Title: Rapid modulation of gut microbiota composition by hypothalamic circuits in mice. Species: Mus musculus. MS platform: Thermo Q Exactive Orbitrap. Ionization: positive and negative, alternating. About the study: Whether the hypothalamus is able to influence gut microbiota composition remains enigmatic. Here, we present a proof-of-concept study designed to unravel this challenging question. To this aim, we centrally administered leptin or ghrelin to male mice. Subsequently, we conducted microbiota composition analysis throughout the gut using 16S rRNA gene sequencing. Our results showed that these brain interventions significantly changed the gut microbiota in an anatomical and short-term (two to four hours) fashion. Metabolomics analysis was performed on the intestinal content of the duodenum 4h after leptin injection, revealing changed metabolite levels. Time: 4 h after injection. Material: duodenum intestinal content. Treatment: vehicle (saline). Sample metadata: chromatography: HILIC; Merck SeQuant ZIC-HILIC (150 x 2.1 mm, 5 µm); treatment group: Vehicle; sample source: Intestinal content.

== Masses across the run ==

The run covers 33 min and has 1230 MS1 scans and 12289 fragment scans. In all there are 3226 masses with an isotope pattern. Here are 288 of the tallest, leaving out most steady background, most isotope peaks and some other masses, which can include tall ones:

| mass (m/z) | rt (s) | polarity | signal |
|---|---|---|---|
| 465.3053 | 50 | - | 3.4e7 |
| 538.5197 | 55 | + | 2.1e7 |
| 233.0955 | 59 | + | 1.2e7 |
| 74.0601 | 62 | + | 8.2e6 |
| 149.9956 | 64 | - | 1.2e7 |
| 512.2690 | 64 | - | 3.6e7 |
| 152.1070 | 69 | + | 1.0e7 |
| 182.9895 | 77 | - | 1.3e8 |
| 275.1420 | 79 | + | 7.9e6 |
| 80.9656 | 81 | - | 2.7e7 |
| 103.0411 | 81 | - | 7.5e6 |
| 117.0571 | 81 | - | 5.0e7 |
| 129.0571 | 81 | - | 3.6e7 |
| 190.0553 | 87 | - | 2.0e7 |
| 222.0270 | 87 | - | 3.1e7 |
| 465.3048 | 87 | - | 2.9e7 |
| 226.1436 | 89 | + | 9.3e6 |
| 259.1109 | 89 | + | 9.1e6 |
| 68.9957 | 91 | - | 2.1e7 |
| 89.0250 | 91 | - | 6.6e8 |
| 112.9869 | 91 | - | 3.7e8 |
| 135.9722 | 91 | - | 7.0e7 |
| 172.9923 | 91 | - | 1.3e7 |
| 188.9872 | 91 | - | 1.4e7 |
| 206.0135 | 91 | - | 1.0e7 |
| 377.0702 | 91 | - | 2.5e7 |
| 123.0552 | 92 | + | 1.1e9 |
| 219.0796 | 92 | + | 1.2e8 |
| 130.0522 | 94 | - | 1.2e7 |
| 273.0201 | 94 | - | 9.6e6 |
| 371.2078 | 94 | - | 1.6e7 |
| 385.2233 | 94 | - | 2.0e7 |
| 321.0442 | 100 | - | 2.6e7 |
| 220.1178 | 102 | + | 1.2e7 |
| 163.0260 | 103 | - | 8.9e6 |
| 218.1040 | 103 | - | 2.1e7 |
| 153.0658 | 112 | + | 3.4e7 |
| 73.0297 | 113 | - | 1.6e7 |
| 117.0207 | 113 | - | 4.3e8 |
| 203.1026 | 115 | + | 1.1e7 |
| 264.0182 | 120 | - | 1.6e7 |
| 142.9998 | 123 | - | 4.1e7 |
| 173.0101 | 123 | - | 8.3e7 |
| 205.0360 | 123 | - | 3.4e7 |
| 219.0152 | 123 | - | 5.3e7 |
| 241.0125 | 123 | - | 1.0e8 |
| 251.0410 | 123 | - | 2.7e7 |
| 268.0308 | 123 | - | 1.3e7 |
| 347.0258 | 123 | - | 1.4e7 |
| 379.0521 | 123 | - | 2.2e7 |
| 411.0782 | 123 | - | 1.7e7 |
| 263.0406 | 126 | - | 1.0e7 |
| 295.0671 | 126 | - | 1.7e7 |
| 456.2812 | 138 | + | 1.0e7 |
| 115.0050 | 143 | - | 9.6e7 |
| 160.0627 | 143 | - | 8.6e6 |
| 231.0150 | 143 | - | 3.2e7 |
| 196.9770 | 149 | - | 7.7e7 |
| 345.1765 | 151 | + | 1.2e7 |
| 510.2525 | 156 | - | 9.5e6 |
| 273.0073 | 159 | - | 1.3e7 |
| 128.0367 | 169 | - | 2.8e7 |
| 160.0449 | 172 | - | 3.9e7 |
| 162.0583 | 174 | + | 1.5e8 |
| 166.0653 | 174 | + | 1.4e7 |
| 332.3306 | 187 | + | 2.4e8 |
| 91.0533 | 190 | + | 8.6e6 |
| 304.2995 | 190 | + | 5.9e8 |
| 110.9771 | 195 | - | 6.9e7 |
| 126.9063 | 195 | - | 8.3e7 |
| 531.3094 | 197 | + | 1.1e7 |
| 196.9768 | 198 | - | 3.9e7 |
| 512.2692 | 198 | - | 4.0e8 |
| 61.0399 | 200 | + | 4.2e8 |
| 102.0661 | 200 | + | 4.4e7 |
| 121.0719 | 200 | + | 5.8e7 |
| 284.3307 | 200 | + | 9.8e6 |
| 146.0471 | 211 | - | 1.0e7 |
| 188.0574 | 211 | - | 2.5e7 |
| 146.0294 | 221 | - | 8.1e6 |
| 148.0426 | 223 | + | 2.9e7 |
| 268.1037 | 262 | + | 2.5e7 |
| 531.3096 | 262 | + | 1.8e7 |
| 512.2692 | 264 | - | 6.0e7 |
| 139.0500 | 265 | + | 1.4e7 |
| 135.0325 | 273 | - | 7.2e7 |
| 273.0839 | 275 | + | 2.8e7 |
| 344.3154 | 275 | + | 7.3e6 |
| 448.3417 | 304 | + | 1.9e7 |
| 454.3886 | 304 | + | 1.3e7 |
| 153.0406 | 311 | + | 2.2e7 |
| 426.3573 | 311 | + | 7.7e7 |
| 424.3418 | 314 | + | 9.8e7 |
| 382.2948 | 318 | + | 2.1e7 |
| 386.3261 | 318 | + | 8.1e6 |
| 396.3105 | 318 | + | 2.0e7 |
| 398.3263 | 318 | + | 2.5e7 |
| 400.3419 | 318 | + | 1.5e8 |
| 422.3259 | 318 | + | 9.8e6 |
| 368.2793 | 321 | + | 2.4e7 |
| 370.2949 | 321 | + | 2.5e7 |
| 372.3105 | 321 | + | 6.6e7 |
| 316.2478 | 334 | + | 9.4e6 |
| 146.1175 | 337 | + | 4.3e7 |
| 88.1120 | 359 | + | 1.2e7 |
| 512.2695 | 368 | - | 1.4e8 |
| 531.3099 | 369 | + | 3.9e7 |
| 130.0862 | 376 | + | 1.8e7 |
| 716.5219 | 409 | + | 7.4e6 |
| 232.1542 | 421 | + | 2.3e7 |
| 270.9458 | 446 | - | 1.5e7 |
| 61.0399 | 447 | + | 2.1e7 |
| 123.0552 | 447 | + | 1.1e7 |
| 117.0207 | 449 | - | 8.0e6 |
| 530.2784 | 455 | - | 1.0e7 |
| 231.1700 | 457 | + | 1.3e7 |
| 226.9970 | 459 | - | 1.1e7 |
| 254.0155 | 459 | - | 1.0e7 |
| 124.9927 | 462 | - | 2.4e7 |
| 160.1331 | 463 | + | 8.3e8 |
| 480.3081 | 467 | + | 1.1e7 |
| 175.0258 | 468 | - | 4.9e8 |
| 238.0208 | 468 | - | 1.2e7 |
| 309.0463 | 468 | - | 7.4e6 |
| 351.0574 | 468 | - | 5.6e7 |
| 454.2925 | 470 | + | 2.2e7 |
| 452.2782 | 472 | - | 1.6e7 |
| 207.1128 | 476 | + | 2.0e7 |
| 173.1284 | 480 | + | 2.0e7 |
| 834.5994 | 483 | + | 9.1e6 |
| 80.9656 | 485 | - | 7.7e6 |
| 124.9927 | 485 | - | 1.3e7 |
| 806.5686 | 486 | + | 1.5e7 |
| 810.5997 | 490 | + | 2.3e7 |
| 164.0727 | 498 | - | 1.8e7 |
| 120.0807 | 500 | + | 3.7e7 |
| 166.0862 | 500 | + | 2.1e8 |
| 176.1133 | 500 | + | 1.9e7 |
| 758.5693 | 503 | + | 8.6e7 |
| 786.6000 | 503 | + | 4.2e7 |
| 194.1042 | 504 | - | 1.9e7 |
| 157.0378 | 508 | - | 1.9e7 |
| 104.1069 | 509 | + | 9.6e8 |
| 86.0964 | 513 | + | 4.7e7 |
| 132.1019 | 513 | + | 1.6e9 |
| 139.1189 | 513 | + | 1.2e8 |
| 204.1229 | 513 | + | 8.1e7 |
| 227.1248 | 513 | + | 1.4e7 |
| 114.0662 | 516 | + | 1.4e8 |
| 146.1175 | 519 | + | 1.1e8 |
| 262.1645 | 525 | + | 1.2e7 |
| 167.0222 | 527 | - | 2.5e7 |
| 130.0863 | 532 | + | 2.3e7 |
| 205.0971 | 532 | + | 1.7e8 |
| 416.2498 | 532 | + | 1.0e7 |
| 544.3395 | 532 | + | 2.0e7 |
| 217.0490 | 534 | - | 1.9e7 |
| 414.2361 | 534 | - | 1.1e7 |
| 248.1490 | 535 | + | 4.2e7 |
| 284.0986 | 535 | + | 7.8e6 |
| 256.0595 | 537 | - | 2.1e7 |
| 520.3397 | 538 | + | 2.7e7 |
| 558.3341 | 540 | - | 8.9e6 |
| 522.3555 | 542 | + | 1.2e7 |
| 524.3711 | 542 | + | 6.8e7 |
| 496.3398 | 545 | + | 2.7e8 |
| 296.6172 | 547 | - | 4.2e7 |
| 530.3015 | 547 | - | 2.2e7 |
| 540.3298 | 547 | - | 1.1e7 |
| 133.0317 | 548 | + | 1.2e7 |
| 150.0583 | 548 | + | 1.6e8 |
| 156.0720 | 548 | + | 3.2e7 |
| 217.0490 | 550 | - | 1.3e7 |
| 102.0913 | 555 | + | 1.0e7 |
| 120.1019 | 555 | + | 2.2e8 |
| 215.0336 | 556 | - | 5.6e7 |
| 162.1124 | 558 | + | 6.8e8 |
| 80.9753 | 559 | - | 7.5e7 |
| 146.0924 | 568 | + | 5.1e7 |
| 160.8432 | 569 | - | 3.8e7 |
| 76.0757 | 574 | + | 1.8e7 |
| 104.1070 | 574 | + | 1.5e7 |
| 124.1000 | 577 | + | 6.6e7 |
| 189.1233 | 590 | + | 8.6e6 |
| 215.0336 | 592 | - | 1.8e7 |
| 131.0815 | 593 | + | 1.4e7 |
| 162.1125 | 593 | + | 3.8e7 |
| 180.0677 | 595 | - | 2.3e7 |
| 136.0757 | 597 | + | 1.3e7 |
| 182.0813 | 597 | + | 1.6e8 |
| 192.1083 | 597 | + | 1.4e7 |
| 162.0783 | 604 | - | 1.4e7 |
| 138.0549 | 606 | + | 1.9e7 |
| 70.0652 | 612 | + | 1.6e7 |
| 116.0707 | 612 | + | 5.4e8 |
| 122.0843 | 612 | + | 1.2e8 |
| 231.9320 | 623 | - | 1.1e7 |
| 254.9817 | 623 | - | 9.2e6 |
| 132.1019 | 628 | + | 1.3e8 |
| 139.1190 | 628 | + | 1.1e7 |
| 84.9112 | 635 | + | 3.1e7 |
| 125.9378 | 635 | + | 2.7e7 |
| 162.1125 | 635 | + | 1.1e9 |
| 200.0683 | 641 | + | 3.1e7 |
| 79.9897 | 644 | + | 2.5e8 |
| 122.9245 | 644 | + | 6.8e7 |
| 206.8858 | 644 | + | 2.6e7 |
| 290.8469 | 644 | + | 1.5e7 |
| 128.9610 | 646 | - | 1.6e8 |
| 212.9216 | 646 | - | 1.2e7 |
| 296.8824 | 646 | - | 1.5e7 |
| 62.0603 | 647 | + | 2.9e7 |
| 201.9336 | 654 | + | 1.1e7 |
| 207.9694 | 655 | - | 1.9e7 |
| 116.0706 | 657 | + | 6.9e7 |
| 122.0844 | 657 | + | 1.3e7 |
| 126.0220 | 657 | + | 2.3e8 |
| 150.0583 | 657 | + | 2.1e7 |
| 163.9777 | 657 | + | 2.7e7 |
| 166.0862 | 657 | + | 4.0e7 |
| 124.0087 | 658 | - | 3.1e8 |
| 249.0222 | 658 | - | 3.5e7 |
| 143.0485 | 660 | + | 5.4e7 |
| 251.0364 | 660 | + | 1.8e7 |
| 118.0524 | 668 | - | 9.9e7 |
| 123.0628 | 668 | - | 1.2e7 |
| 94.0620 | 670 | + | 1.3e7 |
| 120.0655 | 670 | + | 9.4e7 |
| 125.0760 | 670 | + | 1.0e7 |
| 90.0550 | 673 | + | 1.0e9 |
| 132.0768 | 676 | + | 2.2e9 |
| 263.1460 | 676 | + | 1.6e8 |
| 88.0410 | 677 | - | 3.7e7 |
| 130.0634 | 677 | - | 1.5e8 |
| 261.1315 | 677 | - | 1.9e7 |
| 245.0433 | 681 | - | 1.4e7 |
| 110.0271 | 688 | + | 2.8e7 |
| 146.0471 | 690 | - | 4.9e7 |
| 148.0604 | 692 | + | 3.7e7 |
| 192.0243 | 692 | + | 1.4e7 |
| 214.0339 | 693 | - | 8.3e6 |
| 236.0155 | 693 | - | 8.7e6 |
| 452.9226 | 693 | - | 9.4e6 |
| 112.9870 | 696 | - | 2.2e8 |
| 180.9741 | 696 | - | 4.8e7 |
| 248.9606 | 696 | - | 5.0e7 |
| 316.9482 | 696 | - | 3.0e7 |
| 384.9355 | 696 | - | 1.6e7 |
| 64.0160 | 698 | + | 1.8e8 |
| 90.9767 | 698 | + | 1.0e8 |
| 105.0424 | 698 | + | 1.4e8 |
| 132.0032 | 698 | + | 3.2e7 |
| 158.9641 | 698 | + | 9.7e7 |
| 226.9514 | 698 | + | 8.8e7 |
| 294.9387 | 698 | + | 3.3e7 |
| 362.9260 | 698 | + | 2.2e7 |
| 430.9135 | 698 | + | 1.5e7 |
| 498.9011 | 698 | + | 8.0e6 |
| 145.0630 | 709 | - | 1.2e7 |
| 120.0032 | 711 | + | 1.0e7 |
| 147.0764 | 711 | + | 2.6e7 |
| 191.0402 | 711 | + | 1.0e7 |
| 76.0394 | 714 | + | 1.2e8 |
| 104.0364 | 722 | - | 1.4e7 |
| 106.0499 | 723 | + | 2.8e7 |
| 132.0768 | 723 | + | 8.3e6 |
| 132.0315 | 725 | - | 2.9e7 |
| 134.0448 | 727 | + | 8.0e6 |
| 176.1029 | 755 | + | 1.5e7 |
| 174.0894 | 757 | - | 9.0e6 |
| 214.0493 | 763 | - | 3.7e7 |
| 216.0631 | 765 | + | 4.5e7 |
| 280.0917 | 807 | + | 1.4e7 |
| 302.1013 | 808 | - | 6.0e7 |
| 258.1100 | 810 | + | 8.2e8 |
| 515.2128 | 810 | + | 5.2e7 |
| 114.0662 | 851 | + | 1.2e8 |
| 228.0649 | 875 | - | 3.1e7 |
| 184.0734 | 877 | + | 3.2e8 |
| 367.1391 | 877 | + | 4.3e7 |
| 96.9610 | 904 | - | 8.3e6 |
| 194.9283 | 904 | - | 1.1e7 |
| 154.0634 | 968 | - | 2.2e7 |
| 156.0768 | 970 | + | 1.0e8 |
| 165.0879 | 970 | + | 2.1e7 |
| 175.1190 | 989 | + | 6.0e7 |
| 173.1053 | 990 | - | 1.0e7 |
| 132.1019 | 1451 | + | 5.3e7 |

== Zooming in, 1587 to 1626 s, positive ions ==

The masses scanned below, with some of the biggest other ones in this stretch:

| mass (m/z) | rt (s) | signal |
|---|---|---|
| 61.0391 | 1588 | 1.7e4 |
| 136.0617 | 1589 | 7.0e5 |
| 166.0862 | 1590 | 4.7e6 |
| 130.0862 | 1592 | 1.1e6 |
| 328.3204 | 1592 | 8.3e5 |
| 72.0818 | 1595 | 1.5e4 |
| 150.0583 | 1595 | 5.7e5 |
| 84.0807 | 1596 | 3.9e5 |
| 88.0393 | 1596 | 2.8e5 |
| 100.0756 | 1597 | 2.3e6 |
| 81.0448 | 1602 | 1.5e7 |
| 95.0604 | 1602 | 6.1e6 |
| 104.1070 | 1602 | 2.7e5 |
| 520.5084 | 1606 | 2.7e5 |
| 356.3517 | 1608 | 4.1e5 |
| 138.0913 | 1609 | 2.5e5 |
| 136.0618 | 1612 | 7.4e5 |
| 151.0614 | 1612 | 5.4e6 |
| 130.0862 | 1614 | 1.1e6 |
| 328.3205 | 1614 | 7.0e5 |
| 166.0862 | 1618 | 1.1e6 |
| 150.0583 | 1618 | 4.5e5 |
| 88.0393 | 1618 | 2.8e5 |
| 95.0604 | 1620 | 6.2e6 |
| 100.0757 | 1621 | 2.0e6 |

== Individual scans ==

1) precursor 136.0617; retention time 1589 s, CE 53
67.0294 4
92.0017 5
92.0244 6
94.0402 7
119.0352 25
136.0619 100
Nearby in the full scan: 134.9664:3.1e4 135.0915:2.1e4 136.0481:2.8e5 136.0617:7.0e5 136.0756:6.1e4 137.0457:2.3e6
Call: The ion is C5H6N5+. (p = 1.00). Class: Imidazopyrimidines.
Peak assignments:
67.0294: C3H3N2+ loss of C2H3N3
92.0244: C4H2N3+ loss of CH4N2
94.0402: C4H4N3+ loss of CH2N2
119.0352: C5H3N4+ loss of NH3
136.0619: C5H6N5+ precursor

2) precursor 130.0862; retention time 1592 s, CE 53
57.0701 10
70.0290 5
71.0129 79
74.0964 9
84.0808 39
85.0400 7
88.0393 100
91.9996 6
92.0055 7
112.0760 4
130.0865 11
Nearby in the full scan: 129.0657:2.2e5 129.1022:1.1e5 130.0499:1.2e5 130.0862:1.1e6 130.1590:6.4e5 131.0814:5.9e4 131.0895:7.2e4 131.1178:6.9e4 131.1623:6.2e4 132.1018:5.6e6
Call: Likely formula C6H11NO2 ([M+H]+, ion C6H12NO2+). (p = 0.94).
Peak assignments:
57.0701: C4H9+ loss of C2H3NO2
70.0290: C3H4NO+ loss of C3H8O
71.0129: C3H3O2+ loss of C3H9N
74.0964: C4H12N+ loss of C2O2
84.0808: C5H10N+ loss of CH2O2
88.0393: C3H6NO2+ loss of C3H6
112.0760: C6H10NO+ loss of H2O
130.0865: C6H12NO2+ precursor
Ranked candidates for C6H11NO2 [M+H]+:
9% CC(C)NC(=O)C=CO (in silico)
3% 3-propoxyprop-2-enamide, CCCOC=CC(N)=O
3% 3-hydroxy-N-propylprop-2-enamide, CCCNC(=O)C=CO
85% not listed

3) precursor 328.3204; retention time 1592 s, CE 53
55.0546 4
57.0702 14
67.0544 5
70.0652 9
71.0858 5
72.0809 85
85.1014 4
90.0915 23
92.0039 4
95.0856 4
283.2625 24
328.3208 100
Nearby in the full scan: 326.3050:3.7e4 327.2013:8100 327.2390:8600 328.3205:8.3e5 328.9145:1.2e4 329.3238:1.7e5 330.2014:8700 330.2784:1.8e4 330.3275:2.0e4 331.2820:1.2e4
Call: Likely formula C20H41NO2 ([M+H]+, ion C20H42NO2+). (p = 0.97). Class: Fatty Acyls.
Peak assignments:
55.0546: C4H7+
57.0702: C4H9+
67.0544: C5H7+
70.0652: C4H8N+
71.0858: C5H11+
72.0809: C4H10N+
85.1014: C6H13+
90.0915: C4H12NO+
95.0856: C7H11+
283.2625: C18H35O2+ loss of C2H7N
328.3208: C20H42NO2+ precursor
Ranked candidates for C20H41NO2 [M+H]+:
16% 2-(dimethylamino)ethyl hexadecanoate, CCCCCCCCCCCCCCCC(=O)OCCN(C)C
9% 1-(dimethylamino)ethyl hexadecanoate, CCCCCCCCCCCCCCCC(=O)OC(C)N(C)C
75% not listed

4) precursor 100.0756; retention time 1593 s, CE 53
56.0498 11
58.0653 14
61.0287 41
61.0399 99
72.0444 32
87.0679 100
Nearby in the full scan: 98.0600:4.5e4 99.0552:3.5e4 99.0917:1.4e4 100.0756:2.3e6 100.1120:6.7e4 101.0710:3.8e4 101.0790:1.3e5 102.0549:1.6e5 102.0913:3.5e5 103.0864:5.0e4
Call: The ion is C5H10NO+. (p = 0.90).
Peak assignments:
56.0498: C3H6N+ loss of C2H4O
58.0653: C3H8N+ loss of C2H2O
72.0444: C3H6NO+ loss of C2H4

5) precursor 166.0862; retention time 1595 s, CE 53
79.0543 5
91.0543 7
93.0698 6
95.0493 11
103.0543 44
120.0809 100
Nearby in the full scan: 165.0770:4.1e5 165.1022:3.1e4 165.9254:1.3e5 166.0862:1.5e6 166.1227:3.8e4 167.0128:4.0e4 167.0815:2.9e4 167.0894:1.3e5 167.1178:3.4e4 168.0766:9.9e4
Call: [M+H]+, C9H11NO2, NC(Cc1ccccc1)C(=O)O, Phenylalanine [level 2].
Peak assignments:
79.0543: C6H7+ loss of C3H5NO2
91.0543: C7H7+ benzyl/tropylium
93.0698: C7H9+ loss of C2H3NO2
95.0493: C6H7O+ loss of C3H5NO
103.0543: C8H7+ loss of CH5NO2
120.0809: C8H10N+ phenylalanine immonium

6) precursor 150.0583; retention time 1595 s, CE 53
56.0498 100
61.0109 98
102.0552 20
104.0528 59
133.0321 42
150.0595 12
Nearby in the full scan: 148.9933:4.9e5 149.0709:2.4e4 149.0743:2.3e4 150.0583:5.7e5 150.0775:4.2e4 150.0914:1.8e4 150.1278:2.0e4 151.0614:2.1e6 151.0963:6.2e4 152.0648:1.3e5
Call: Methionine, C5H11NO2S, [M+H]+, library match (level 2). SMILES C(N)(CCSC)C(=O)O.
Peak assignments:
56.0498: C3H6N+ loss of C2H6O2S
61.0109: C2H5S+ loss of C3H7NO2
102.0552: C4H8NO2+ loss of CH4S
104.0528: C4H10NS+ loss of CH2O2
133.0321: C5H9O2S+ loss of NH3
150.0595: C5H12NO2S+ precursor

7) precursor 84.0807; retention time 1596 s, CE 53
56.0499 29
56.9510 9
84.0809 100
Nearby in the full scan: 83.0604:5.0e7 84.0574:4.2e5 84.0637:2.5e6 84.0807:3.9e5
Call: The ion is C5H10N+. Possibly formed in the source. (p = 1.00).
Peak assignments:
56.0499: C3H6N+ loss of C2H4
84.0809: C5H10N+ precursor

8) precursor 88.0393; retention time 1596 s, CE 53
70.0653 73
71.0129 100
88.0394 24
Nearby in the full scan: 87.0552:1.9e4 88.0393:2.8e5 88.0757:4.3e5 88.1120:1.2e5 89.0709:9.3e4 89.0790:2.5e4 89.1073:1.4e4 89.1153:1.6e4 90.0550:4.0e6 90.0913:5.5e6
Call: The ion is C3H6NO2+. (p = 0.99).
Peak assignments:
71.0129: C3H3O2+ loss of NH3
88.0394: C3H6NO2+ precursor

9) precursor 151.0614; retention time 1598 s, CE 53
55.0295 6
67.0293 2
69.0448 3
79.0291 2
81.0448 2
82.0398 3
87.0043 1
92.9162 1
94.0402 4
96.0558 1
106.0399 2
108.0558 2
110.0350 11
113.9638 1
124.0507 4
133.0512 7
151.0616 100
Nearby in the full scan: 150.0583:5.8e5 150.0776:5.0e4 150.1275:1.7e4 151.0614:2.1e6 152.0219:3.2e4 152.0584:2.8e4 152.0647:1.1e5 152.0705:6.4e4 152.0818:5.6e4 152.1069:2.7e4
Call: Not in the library, but it fragments like Hypoxanthine (O=c1[nH]cnc2[nH]cnc12) offset by +14.0157 = +CH2. Likely C6H6N4O, observed as [M+H]+. The link is tentative.
Peak assignments:
55.0295: C2H3N2+ loss of C4H4N2O
67.0293: C3H3N2+ loss of C3H4N2O
69.0448: C3H5N2+ loss of C3H2N2O
79.0291: C4H3N2+ loss of C2H4N2O
81.0448: C4H5N2+ loss of C2H2N2O
82.0398: C3H4N3+ loss of C3H3NO
94.0402: C4H4N3+ loss of C2H3NO
96.0558: C4H6N3+ loss of C2HNO
106.0399: C5H4N3+ loss of CH3NO
108.0558: C5H6N3+ loss of HNCO
110.0350: C4H4N3O+ loss of C2H3N
124.0507: C5H6N3O+ loss of HCN
133.0512: C6H5N4+ loss of H2O
151.0616: C6H7N4O+ precursor

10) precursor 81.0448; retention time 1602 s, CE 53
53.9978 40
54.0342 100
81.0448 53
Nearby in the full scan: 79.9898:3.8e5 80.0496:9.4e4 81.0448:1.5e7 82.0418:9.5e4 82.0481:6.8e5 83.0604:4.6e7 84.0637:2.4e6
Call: Likely formula C4H4N2 ([M+H]+, ion C4H5N2+). (p = 0.90).
Peak assignments:
54.0342: C3H4N+ loss of HCN
81.0448: C4H5N2+ precursor

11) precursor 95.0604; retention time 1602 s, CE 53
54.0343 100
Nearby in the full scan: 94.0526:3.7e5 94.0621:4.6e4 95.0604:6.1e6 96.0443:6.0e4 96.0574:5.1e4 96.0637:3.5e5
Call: The ion is C5H7N2+. (p = 1.00).
Peak assignments:
54.0343: C3H4N+ loss of C2H3N

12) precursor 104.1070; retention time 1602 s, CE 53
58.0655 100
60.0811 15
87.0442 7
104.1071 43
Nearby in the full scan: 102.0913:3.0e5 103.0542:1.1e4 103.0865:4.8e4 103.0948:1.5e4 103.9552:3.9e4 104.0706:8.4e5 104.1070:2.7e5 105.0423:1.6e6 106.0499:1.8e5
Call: The ion is C5H14NO+. (p = 1.00). Class: Organonitrogen compounds.
Peak assignments:
58.0655: C3H8N+ loss of C2H6O
60.0811: C3H10N+ loss of C2H4O
104.1071: C5H14NO+ precursor

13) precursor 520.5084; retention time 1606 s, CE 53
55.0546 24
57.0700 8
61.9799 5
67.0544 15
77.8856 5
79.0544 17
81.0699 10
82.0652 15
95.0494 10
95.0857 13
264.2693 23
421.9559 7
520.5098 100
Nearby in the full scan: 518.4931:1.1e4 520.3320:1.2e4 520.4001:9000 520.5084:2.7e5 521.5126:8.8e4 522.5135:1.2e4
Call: The fragments point to ceramide: Cer 18:1;O2/16:0, C34H67NO3, [M+H-H2O]+.
Peak assignments:
55.0546: C4H7+
57.0700: C4H9+
67.0544: C5H7+
79.0544: C6H7+
81.0699: C6H9+
82.0652: C5H8N+
95.0494: C6H7O+
95.0857: C7H11+
264.2693: C18H34N+
520.5098: C34H66NO2+ precursor

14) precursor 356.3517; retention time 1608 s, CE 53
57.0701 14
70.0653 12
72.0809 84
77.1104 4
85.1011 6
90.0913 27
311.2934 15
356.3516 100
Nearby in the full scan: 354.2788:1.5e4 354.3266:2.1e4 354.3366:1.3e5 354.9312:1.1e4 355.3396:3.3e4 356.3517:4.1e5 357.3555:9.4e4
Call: Likely formula C22H45NO2 ([M+H]+, ion C22H46NO2+). (p = 0.99). Class: Fatty Acyls.
Peak assignments:
57.0701: C4H9+
70.0653: C4H8N+
72.0809: C4H10N+
85.1011: C6H13+
90.0913: C4H12NO+
356.3516: C22H46NO2+ precursor
Ranked candidates for C22H45NO2 [M+H]+:
28% 2-(dimethylamino)ethyl octadecanoate, CCCCCCCCCCCCCCCCCC(=O)OCCN(C)C
4% 1-(dimethylamino)ethyl octadecanoate, CCCCCCCCCCCCCCCCCC(=O)OC(C)N(C)C
68% not listed

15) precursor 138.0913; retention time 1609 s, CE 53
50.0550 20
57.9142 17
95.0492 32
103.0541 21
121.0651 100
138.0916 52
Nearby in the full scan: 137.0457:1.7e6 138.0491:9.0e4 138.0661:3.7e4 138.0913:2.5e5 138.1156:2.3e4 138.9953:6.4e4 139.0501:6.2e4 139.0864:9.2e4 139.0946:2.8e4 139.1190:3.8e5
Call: The ion is C8H12NO+. (p = 1.00).
Peak assignments:
95.0492: C6H7O+ loss of C2H5N
103.0541: C8H7+ loss of H2O + NH3
121.0651: C8H9O+ loss of NH3
138.0916: C8H12NO+ precursor

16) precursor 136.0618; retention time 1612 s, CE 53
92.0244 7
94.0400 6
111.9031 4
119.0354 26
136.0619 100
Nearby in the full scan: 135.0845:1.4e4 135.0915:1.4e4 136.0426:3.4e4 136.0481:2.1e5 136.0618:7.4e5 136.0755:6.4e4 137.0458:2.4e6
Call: The ion is C5H6N5+. (p = 1.00).
Peak assignments:
92.0244: C4H2N3+ loss of CH4N2
94.0400: C4H4N3+ loss of CH2N2
119.0354: C5H3N4+ loss of NH3
136.0619: C5H6N5+ precursor

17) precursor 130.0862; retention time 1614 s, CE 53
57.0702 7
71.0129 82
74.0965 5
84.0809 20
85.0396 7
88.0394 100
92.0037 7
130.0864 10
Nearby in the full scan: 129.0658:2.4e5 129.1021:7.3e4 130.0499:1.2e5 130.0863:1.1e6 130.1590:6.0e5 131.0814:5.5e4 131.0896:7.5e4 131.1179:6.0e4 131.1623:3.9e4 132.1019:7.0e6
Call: Likely formula C6H11NO2 ([M+H]+, ion C6H12NO2+). (p = 0.95).
Peak assignments:
57.0702: C4H9+ loss of C2H3NO2
71.0129: C3H3O2+ loss of C3H9N
74.0965: C4H12N+ loss of C2O2
84.0809: C5H10N+ loss of CH2O2
88.0394: C3H6NO2+ loss of C3H6
130.0864: C6H12NO2+ precursor
Ranked candidates for C6H11NO2 [M+H]+:
9% CC(C)NC(=O)C=CO (in silico)
3% 3-propoxyprop-2-enamide, CCCOC=CC(N)=O
3% 3-hydroxy-N-propylprop-2-enamide, CCCNC(=O)C=CO
85% not listed

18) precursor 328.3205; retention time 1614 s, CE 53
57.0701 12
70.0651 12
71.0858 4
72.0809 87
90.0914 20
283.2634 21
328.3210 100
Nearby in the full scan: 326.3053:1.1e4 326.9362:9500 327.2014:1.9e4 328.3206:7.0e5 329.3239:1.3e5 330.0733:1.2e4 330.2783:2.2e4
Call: Likely formula C20H41NO2 ([M+H]+, ion C20H42NO2+). (p = 0.97). Class: Fatty Acyls.
Peak assignments:
57.0701: C4H9+
70.0651: C4H8N+
71.0858: C5H11+
72.0809: C4H10N+
90.0914: C4H12NO+
283.2634: C18H35O2+ loss of C2H7N
328.3210: C20H42NO2+ precursor
Ranked candidates for C20H41NO2 [M+H]+:
16% 2-(dimethylamino)ethyl hexadecanoate, CCCCCCCCCCCCCCCC(=O)OCCN(C)C
9% 1-(dimethylamino)ethyl hexadecanoate, CCCCCCCCCCCCCCCC(=O)OC(C)N(C)C
75% not listed

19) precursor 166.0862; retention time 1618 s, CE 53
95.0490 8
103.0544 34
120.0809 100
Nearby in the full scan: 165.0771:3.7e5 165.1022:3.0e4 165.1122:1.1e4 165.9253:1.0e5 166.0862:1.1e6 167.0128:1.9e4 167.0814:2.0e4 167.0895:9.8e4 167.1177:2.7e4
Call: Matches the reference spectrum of Phenylalanine. Formula C9H11NO2, ion [M+H]+, structure O=C(O)C(N)Cc1ccccc1. Belongs to Carboxylic acids and derivatives.
Peak assignments:
95.0490: C6H7O+ loss of C3H5NO
103.0544: C8H7+ loss of CH5NO2
120.0809: C8H10N+ phenylalanine immonium

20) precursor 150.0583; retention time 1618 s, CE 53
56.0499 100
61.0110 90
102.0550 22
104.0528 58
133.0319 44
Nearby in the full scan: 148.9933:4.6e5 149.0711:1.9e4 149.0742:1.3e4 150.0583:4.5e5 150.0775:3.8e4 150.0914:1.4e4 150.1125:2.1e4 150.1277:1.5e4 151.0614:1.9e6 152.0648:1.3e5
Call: [M+H]+, C5H11NO2S, CSCCC(N)C(=O)O, Methionine [level 2].
Peak assignments:
56.0499: C3H6N+ loss of C2H6O2S
61.0110: C2H5S+ loss of C3H7NO2
102.0550: C4H8NO2+ loss of CH4S
104.0528: C4H10NS+ loss of CH2O2
133.0319: C5H9O2S+ loss of NH3

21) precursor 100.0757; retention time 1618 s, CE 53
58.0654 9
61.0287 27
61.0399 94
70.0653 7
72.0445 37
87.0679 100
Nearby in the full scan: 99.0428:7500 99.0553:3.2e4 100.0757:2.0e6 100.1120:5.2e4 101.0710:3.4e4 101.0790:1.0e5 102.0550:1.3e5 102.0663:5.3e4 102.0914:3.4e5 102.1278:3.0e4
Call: The ion is C5H10NO+. (p = 0.90).
Peak assignments:
58.0654: C3H8N+ loss of C2H2O
70.0653: C4H8N+ loss of CH2O
72.0445: C3H6NO+ loss of C2H4

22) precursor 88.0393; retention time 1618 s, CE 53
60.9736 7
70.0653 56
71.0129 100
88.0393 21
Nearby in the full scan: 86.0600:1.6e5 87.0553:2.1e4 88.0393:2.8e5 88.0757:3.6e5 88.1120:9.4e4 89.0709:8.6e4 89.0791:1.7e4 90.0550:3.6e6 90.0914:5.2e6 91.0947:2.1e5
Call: The ion is C3H6NO2+. (p = 1.00).
Peak assignments:
71.0129: C3H3O2+ loss of NH3
88.0393: C3H6NO2+ precursor

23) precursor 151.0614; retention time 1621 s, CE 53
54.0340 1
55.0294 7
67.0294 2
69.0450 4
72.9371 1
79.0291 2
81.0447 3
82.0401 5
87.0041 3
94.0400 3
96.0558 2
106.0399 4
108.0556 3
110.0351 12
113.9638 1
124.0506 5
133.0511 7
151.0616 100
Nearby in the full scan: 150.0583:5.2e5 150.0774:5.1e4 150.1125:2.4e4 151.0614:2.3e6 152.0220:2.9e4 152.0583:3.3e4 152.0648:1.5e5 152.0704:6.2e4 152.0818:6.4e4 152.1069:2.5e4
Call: The ion is C6H7N4O+. (p = 1.00). Class: Imidazopyrimidines.
Peak assignments:
54.0340: C3H4N+ loss of C3H3N3O
55.0294: C2H3N2+ loss of C4H4N2O
67.0294: C3H3N2+ loss of C3H4N2O
69.0450: C3H5N2+ loss of C3H2N2O
79.0291: C4H3N2+ loss of C2H4N2O
81.0447: C4H5N2+ loss of C2H2N2O
82.0401: C3H4N3+ loss of C3H3NO
94.0400: C4H4N3+ loss of C2H3NO
96.0558: C4H6N3+ loss of C2HNO
106.0399: C5H4N3+ loss of CH3NO
108.0556: C5H6N3+ loss of HNCO
110.0351: C4H4N3O+ loss of C2H3N
124.0506: C5H6N3O+ loss of HCN
133.0511: C6H5N4+ loss of H2O
151.0616: C6H7N4O+ precursor

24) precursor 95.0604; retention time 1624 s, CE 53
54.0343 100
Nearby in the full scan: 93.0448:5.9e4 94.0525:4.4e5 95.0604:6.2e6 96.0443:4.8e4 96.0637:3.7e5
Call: The ion is C5H7N2+. (p = 1.00).
Peak assignments:
54.0343: C3H4N+ loss of C2H3N

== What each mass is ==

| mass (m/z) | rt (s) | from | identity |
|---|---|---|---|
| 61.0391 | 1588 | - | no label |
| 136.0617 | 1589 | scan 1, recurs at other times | C5H6N5+ (perhaps background, or a peak's tail) |
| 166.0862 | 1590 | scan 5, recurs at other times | putatively Phenylalanine, C9H11NO2 [M+H]+ (perhaps background, or a peak's tail) |
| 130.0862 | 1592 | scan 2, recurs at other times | probably C6H11NO2 [M+H]+ (perhaps background, or a peak's tail) |
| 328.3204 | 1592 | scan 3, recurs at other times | probably C20H41NO2 [M+H]+ (perhaps background, or a peak's tail) |
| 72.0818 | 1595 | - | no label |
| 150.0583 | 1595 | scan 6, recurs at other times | putatively Methionine, C5H11NO2S [M+H]+ (perhaps background, or a peak's tail) |
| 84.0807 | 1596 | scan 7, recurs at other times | C5H10N+ (perhaps background, or a peak's tail) |
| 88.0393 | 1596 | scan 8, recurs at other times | C3H6NO2+ (perhaps background, or a peak's tail) |
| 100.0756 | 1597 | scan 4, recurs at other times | C5H10NO+ (perhaps background, or a peak's tail) |
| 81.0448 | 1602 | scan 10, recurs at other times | probably C4H4N2 [M+H]+ (perhaps background, or a peak's tail) |
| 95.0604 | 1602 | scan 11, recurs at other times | C5H7N2+ (perhaps background, or a peak's tail) |
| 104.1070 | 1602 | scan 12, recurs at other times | C5H14NO+ (perhaps background, or a peak's tail) |
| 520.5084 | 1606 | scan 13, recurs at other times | Cer 18:1;O2/16:0, C34H67NO3 [M+H-H2O]+ (perhaps background, or a peak's tail) |
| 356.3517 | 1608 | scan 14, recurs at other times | probably C22H45NO2 [M+H]+ (perhaps background, or a peak's tail) |
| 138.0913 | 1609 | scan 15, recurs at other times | C8H12NO+ (perhaps background, or a peak's tail) |
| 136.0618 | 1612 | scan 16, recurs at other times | C5H6N5+ (perhaps background, or a peak's tail) |
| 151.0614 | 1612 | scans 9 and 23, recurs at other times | probably C6H6N4O [M+H]+ (perhaps background, or a peak's tail) |
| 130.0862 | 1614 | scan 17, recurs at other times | probably C6H11NO2 [M+H]+ (perhaps background, or a peak's tail) |
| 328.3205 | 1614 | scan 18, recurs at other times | probably C20H41NO2 [M+H]+ (perhaps background, or a peak's tail) |
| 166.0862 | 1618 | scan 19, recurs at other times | putatively Phenylalanine, C9H11NO2 [M+H]+ (perhaps background, or a peak's tail) |
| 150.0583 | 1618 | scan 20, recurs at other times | putatively Methionine, C5H11NO2S [M+H]+ (perhaps background, or a peak's tail) |
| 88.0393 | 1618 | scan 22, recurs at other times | C3H6NO2+ (perhaps background, or a peak's tail) |
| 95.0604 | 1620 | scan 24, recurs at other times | C5H7N2+ (perhaps background, or a peak's tail) |
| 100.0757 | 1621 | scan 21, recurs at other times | C5H10NO+ (perhaps background, or a peak's tail) |